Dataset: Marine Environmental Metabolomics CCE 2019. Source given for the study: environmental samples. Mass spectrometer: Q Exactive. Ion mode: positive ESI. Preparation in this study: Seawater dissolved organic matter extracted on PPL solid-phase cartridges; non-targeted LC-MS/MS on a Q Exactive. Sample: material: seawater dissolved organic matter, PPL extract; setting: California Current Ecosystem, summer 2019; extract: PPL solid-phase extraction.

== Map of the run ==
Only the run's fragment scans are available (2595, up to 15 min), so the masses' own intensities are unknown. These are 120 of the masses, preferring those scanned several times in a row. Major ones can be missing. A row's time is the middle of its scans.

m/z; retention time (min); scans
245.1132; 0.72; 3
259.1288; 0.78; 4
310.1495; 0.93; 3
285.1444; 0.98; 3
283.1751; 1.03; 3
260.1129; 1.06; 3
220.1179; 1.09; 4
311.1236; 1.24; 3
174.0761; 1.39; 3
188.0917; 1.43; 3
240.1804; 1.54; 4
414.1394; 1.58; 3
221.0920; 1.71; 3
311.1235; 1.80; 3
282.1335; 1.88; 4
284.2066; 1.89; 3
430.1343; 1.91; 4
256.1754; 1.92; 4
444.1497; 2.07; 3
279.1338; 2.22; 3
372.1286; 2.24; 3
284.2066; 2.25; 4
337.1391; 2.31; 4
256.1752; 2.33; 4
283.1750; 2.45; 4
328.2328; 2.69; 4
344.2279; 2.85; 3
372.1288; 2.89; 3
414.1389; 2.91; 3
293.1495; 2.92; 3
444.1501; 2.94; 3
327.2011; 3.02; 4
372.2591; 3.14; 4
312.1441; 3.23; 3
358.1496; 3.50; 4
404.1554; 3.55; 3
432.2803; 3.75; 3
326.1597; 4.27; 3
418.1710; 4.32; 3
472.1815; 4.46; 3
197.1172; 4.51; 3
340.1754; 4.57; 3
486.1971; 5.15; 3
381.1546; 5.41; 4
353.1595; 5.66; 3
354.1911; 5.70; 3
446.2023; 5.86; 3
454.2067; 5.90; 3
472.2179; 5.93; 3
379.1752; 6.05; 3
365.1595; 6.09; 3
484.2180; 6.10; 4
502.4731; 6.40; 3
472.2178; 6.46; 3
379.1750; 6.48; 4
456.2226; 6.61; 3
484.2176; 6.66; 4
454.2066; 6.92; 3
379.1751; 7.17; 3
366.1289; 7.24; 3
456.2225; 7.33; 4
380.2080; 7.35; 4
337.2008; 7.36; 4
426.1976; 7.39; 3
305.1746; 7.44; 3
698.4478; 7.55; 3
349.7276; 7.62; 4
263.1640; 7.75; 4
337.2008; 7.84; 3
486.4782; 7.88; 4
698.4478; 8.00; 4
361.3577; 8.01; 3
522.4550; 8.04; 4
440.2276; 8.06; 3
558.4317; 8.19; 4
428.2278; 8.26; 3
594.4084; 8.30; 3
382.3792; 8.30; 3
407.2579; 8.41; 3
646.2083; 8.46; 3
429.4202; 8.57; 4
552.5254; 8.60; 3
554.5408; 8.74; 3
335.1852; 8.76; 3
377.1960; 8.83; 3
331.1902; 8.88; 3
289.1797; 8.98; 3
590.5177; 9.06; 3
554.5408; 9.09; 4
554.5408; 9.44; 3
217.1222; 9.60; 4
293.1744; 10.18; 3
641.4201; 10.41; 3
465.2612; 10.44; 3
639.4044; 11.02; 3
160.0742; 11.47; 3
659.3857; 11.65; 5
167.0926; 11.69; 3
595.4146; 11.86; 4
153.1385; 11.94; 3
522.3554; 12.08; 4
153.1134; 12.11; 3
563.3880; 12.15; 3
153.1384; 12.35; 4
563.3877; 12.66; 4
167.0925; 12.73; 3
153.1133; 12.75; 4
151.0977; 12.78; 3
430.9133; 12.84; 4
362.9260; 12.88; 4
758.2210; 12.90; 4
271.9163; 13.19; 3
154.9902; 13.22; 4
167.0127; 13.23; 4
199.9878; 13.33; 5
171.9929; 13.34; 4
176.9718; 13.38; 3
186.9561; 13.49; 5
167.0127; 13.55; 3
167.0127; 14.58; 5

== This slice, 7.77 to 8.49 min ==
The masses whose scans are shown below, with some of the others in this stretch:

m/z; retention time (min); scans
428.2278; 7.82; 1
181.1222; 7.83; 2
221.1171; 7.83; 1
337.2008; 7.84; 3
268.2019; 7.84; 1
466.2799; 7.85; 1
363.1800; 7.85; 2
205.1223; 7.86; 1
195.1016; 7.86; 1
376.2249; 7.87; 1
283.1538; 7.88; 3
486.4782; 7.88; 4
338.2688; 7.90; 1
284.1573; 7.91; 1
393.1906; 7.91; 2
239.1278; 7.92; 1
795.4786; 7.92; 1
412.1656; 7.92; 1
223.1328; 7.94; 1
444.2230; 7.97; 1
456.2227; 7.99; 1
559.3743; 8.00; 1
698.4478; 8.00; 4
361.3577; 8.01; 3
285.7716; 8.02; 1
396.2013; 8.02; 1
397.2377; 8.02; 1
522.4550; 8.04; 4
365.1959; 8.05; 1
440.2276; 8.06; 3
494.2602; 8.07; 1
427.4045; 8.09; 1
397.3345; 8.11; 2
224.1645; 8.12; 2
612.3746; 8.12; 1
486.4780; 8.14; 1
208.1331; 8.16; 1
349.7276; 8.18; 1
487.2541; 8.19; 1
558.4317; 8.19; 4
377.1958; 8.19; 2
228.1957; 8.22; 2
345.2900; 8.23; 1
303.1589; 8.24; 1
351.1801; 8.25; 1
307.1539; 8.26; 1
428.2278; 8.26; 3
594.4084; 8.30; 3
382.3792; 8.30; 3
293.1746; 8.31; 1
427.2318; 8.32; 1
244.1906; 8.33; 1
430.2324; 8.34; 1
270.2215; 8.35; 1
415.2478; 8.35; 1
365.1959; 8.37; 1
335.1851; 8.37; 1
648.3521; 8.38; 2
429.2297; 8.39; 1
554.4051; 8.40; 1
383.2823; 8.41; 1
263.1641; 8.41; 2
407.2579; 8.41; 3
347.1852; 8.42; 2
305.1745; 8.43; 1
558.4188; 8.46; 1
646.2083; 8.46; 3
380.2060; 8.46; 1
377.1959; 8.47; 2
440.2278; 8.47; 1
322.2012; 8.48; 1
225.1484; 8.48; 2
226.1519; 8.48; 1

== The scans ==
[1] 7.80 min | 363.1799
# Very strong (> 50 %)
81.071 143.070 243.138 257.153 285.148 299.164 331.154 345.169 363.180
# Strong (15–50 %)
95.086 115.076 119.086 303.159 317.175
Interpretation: Likely formula C20H26O6 ([M+H]+, ion C20H27O6+). Confidence 0.87.
Peak formulas, by exact mass:
- 363.180: precursor
- 331.154: C19H23O5+
- 317.175: C19H25O4+
- 303.159: C18H23O4+
- 299.164: C19H23O3+
- 285.148: C18H21O3+
- 257.153: C17H21O2+
- 243.138: C16H19O2+
- 143.070: C7H11O3+
- 119.086: C9H11+
- 115.076: C6H11O2+
- 95.086: C7H11+
- 81.071: C6H9+

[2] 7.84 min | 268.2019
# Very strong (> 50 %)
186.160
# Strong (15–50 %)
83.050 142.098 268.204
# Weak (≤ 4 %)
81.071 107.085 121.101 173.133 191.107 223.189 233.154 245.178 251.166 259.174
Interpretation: Tentative composition C14H26N3O2+. Confidence 0.88.
Peak formulas, by exact mass:
- 268.204: precursor
- 186.160: C9H20N3O+
- 142.098: C6H12N3O+
- 83.050: C5H7O+

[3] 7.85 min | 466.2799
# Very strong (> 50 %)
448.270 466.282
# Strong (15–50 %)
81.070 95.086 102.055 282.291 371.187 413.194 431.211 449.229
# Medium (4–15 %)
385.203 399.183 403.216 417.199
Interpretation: Likely formula C25H39NO7 ([M+H]+, ion C25H40NO7+). Confidence 0.73.
Peak formulas, by exact mass:
- 466.282: precursor
- 448.270: C25H38NO6+
- 385.203: C23H29O5+
- 371.187: C22H27O5+
- 102.055: C4H8NO2+
- 95.086: C7H11+
- 81.070: C6H9+

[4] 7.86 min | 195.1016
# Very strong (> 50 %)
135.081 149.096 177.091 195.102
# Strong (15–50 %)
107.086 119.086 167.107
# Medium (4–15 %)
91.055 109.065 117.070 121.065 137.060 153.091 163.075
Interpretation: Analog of Terrecyclic Acid (C=C1C(=O)CC2C3CCC(C(=O)O)C12CC3(C)C); mass difference -54.0470, -C4H6. Likely C11H14O3, observed as [M+H]+. The scaffold is a hypothesis.
Peak formulas, by exact mass:
- 195.102: precursor
- 177.091: C11H13O2+
- 167.107: C10H15O2+
- 153.091: C9H13O2+
- 149.096: C10H13O+
- 135.081: C9H11O+
- 121.065: C8H9O+
- 119.086: C9H11+
- 117.070: C9H9+
- 109.065: C7H9O+
- 107.086: C8H11+
- 91.055: C7H7+

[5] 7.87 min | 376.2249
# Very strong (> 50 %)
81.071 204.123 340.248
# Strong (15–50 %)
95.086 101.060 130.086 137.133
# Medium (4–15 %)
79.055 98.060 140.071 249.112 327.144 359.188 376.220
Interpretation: Tentative composition C20H35KNO3+. Another ion of the same compound would help confirm this. Confidence 0.85.
Peak formulas, by exact mass:
- 140.071: C7H10NO2+
- 137.133: C10H17+
- 130.086: C6H12NO2+
- 101.060: C5H9O2+
- 98.060: C5H8NO+
- 95.086: C7H11+
- 81.071: C6H9+
- 79.055: C6H7+

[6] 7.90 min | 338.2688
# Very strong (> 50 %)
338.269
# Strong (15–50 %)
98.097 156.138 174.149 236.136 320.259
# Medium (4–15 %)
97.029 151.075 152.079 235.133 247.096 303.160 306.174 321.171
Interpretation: Likely formula C20H35NO3 ([M+H]+, ion C20H36NO3+).

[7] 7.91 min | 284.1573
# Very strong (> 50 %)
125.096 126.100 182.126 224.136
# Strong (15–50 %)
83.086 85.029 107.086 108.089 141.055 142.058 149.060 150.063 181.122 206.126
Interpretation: Composition C15H23O5+; not identified further. What was isolated is the M+1 isotope of that ion.

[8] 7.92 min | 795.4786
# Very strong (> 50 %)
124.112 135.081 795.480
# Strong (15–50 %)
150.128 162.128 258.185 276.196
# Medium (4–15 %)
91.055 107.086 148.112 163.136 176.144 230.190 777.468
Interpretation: Fragments with one fitting formula: 162.128 C11H16N+, 150.128 C10H16N+, 135.081 C9H11O+, 124.112 C8H14N+, 107.086 C8H11+, 91.055 C7H7+.

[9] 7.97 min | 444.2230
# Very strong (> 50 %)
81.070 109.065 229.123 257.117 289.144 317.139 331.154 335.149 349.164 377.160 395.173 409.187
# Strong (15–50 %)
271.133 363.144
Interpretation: Likely formula C21H30O9 ([M+NH4]+, ion C21H34NO9+). Confidence 0.95.
Peak formulas, by exact mass:
- 409.187: C21H29O8+
- 377.160: C20H25O7+
- 363.144: C19H23O7+
- 331.154: C19H23O5+
- 317.139: C18H21O5+
- 229.123: C15H17O2+
- 109.065: C7H9O+
- 81.070: C6H9+

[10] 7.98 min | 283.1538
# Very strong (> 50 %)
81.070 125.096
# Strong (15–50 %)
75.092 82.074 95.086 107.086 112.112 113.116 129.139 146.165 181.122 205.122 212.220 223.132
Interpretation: Likely formula C15H22O5 ([M+H]+, ion C15H23O5+).

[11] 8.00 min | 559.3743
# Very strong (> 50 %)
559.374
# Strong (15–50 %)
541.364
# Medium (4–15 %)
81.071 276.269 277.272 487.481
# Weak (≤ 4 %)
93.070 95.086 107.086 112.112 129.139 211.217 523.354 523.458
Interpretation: Tentative composition C32H51N2O6+. A better scan would help confirm this. Confidence 0.70.
Peak formulas, by exact mass:
- 559.374: precursor
- 541.364: C32H49N2O5+
- 523.354: C32H47N2O4+
- 276.269: C19H34N+
- 211.217: C13H27N2+
- 129.139: C7H17N2+
- 112.112: C7H14N+
- 107.086: C8H11+
- 95.086: C7H11+
- 93.070: C7H9+
- 81.071: C6H9+

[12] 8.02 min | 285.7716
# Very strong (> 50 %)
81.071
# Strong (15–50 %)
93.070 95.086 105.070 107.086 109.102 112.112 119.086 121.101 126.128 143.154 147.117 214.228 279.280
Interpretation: Fragments with one fitting formula: 81.071 C6H9+.

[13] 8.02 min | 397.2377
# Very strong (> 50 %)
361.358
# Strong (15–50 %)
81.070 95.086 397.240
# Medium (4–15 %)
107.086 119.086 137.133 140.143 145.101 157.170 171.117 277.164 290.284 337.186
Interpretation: Tentative composition C25H33O4+. Some main peaks are unassigned, so the spectrum may be mixed.

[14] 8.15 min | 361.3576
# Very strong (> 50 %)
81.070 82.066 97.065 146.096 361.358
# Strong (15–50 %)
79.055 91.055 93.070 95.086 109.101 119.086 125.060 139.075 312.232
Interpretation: Likely formula C24H44N2 ([M+H]+, ion C24H45N2+). A better scan would help confirm this. Confidence 0.83.
Peak formulas, by exact mass:
- 361.358: precursor
- 146.096: C10H12N+
- 119.086: C9H11+
- 109.101: C8H13+
- 95.086: C7H11+
- 93.070: C7H9+
- 91.055: C7H7+
- 82.066: C5H8N+
- 81.070: C6H9+
- 79.055: C6H7+

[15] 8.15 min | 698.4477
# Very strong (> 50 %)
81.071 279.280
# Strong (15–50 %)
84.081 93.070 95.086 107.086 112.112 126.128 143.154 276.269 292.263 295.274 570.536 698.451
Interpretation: Fragments with one fitting formula: 143.154 C8H19N2+, 126.128 C8H16N+, 112.112 C7H14N+, 107.086 C8H11+, 95.086 C7H11+, 93.070 C7H9+, 84.081 C5H10N+, 81.071 C6H9+.

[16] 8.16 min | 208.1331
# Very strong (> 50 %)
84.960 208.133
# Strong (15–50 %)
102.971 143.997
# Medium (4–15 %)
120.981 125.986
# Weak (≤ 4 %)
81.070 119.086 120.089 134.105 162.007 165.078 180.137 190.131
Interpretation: Tentative composition C12H18NO2+. This spectrum alone may not be enough to confirm it.

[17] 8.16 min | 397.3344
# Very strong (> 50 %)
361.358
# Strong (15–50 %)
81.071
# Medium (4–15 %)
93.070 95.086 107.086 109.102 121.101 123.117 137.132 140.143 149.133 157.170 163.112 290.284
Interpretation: Mass differences fit HCl to 361.358. Fragments with one fitting formula: 157.170 C9H21N2+, 140.143 C9H18N+, 109.102 C8H13+, 107.086 C8H11+, 95.086 C7H11+, 81.071 C6H9+.

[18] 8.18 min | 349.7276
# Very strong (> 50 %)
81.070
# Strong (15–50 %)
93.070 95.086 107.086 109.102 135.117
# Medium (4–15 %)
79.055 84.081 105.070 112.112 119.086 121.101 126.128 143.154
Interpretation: Fragments with one fitting formula: 143.154 C8H19N2+, 135.117 C10H15+, 126.128 C8H16N+, 121.101 C9H13+, 119.086 C9H11+, 112.112 C7H14N+, 109.102 C8H13+, 107.086 C8H11+, 105.070 C8H9+, 95.086 C7H11+, 93.070 C7H9+, 84.081 C5H10N+, 81.070 C6H9+, 79.055 C6H7+.

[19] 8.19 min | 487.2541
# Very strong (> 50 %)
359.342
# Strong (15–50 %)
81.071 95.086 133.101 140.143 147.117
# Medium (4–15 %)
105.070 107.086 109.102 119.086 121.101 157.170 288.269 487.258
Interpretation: Fragments with one fitting formula: 157.170 C9H21N2+, 147.117 C11H15+, 140.143 C9H18N+, 133.101 C10H13+, 121.101 C9H13+, 119.086 C9H11+, 109.102 C8H13+, 107.086 C8H11+, 105.070 C8H9+, 95.086 C7H11+, 81.071 C6H9+.

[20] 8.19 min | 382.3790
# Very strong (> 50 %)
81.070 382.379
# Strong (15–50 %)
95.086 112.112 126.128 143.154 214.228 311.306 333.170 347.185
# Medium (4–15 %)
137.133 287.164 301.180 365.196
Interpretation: Fragments with one fitting formula: 143.154 C8H19N2+, 137.133 C10H17+, 126.128 C8H16N+, 112.112 C7H14N+, 95.086 C7H11+, 81.070 C6H9+. Formula candidates: C23H48N3O+, score 0.45.

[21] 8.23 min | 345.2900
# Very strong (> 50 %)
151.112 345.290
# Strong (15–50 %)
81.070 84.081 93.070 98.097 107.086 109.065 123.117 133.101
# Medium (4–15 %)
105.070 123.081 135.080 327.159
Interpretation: Formula candidates: C22H37N2O+, score 0.68. The first would be C22H36N2O as [M+H]+. Under C22H37N2O+: fragment formulas: 151.112 C10H15O+, 135.080 C9H11O+, 133.101 C10H13+, 123.117 C9H15+, 123.081 C8H11O+, 109.065 C7H9O+, 107.086 C8H11+, 105.070 C8H9+, 98.097 C6H12N+, 93.070 C7H9+, 84.081 C5H10N+, 81.070 C6H9+.

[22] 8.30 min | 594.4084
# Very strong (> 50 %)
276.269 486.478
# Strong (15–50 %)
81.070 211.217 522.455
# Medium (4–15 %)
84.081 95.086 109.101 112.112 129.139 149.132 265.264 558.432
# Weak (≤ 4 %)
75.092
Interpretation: Fragments with one fitting formula: 129.139 C7H17N2+, 112.112 C7H14N+, 109.101 C8H13+, 95.086 C7H11+, 84.081 C5H10N+, 81.070 C6H9+.

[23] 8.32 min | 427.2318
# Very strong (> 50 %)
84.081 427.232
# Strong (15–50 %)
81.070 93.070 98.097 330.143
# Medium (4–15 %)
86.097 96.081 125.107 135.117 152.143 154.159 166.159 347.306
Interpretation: Fragments with one fitting formula: 166.159 C11H20N+, 154.159 C10H20N+, 152.143 C10H18N+, 135.117 C10H15+, 125.107 C7H13N2+, 98.097 C6H12N+, 96.081 C6H10N+, 93.070 C7H9+, 86.097 C5H12N+, 84.081 C5H10N+, 81.070 C6H9+.

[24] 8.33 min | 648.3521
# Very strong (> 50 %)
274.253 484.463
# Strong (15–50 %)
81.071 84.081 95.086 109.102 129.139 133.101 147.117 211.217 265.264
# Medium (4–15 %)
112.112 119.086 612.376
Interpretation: Mass differences fit HCl to 612.376. Fragments with one fitting formula: 147.117 C11H15+, 133.101 C10H13+, 129.139 C7H17N2+, 119.086 C9H11+, 112.112 C7H14N+, 109.102 C8H13+, 95.086 C7H11+, 84.081 C5H10N+, 81.071 C6H9+.

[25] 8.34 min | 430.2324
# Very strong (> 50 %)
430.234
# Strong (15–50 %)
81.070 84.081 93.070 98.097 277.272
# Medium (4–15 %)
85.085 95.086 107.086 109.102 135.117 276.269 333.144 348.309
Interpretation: Fragments with one fitting formula: 135.117 C10H15+, 109.102 C8H13+, 107.086 C8H11+, 98.097 C6H12N+, 95.086 C7H11+, 93.070 C7H9+, 84.081 C5H10N+, 81.070 C6H9+.

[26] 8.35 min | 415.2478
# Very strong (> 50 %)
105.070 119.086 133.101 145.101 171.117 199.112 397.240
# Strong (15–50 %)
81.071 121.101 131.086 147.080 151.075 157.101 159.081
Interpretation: Likely formula C25H34O5 ([M+H]+, ion C25H35O5+). Confidence 0.81.
Peak formulas, by exact mass:
- 199.112: C14H15O+
- 171.117: C13H15+
- 159.081: C11H11O+
- 157.101: C12H13+
- 151.075: C9H11O2+
- 147.080: C10H11O+
- 145.101: C11H13+
- 133.101: C10H13+
- 131.086: C10H11+
- 121.101: C9H13+
- 119.086: C9H11+
- 105.070: C8H9+
- 81.071: C6H9+

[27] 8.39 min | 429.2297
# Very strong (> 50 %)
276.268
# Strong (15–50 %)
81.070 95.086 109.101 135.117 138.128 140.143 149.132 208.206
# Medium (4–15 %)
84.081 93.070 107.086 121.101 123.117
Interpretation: Tentative composition C21H34NO8+. What was isolated is the M+1 isotope of that ion. Confidence 0.85.

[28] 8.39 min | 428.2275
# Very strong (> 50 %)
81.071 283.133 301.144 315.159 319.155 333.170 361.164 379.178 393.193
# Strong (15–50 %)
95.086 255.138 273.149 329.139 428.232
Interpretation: Composition C21H34NO8+; not identified further. Confidence 0.99.
Peak formulas, by exact mass:
- 428.232: precursor
- 393.193: C21H29O7+
- 333.170: C19H25O5+
- 329.139: C19H21O5+
- 319.155: C18H23O5+
- 315.159: C19H23O4+
- 301.144: C18H21O4+
- 283.133: C18H19O3+
- 95.086: C7H11+
- 81.071: C6H9+

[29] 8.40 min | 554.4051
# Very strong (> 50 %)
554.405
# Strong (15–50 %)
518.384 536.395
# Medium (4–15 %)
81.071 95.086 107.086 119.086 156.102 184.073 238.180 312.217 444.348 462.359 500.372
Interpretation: Likely formula C31H55NO7 ([M+H]+, ion C31H56NO7+). Confidence 0.87.
Peak formulas, by exact mass:
- 554.405: precursor
- 536.395: C31H54NO6+
- 518.384: C31H52NO5+
- 462.359: C28H48NO4+
- 444.348: C28H46NO3+
- 238.180: C14H24NO2+
- 156.102: C8H14NO2+
- 119.086: C9H11+
- 107.086: C8H11+
- 95.086: C7H11+
- 81.071: C6H9+

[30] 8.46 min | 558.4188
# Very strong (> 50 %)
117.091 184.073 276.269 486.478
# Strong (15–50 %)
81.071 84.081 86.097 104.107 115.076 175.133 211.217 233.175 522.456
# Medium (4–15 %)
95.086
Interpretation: Formula candidates: C31H60NO5S+, score 0.70. Under C31H60NO5S+: assigned ions: 276.269 C19H34N+, 233.175 C12H25O4+, 175.133 C9H19O3+, 117.091 C6H13O2+, 115.076 C6H11O2+, 104.107 C5H14NO+, 95.086 C7H11+, 86.097 C5H12N+, 84.081 C5H10N+, 81.071 C6H9+.

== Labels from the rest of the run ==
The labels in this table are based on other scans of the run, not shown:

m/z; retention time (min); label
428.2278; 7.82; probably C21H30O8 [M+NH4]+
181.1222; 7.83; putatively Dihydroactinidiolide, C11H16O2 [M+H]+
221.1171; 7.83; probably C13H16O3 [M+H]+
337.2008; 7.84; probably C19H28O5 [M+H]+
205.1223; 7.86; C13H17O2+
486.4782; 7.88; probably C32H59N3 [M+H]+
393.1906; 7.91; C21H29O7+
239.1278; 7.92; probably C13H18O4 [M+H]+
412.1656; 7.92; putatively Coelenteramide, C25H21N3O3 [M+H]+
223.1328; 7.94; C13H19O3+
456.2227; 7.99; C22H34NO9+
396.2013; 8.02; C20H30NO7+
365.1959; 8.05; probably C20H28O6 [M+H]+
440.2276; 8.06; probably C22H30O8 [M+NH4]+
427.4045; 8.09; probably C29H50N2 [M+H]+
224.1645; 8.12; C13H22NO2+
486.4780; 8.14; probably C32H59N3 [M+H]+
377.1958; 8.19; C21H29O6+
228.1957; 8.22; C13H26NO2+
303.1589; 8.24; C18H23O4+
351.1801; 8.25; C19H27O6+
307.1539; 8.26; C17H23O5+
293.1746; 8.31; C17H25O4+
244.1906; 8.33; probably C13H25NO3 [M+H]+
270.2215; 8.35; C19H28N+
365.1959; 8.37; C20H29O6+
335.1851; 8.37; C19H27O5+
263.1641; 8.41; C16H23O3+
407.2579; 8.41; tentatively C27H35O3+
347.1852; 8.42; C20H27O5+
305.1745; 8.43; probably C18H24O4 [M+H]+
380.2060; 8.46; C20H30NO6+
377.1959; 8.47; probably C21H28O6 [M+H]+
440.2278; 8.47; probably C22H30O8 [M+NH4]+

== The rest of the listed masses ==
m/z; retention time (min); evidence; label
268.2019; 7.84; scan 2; tentatively C14H26N3O2+
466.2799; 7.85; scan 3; probably C25H39NO7 [M+H]+
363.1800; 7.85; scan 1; probably C20H26O6 [M+H]+
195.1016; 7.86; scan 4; probably C11H14O3 [M+H]+
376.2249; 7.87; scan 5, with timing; probably [M+K]+ of the molecule that gives 338.2688 (C20H35NO3)
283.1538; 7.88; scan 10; probably C15H22O5 [M+H]+
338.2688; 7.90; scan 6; probably C20H35NO3 [M+H]+
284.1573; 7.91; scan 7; perhaps an isotope peak of C15H23O5+
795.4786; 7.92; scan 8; unknown
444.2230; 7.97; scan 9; probably C21H30O9 [M+NH4]+
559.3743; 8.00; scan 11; tentatively C32H51N2O6+
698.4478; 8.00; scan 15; unknown
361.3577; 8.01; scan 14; probably C24H44N2 [M+H]+
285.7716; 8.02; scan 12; unknown
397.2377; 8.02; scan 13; tentatively C25H33O4+ (the spectrum may be mixed)
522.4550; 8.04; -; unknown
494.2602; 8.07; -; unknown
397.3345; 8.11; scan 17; unknown
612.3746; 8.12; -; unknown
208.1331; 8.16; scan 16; tentatively C12H18NO2+
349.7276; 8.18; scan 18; unknown
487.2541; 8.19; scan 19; unknown
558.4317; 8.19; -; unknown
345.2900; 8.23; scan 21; unknown
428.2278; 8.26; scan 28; C21H34NO8+
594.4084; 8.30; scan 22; unknown
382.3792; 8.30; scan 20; unknown
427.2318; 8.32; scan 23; unknown
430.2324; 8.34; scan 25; unknown
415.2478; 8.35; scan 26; probably C25H34O5 [M+H]+
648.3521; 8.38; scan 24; unknown
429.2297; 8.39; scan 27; perhaps an isotope peak of C21H34NO8+
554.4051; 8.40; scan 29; probably C31H55NO7 [M+H]+
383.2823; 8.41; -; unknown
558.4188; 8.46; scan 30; unknown
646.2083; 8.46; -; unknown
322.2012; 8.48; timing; probably [M+NH4]+ of the molecule that gives 305.1745 (C18H24O4)
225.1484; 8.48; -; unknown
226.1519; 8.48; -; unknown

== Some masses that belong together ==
- At 7.90 min, 2 masses probably come from one molecule, C20H35NO3: 338.2688 [M+H]+ and 376.2249 [M+K]+.
- At 8.43 min, 2 masses probably come from one molecule, C18H24O4: 305.1745 [M+H]+ and 322.2012 [M+NH4]+.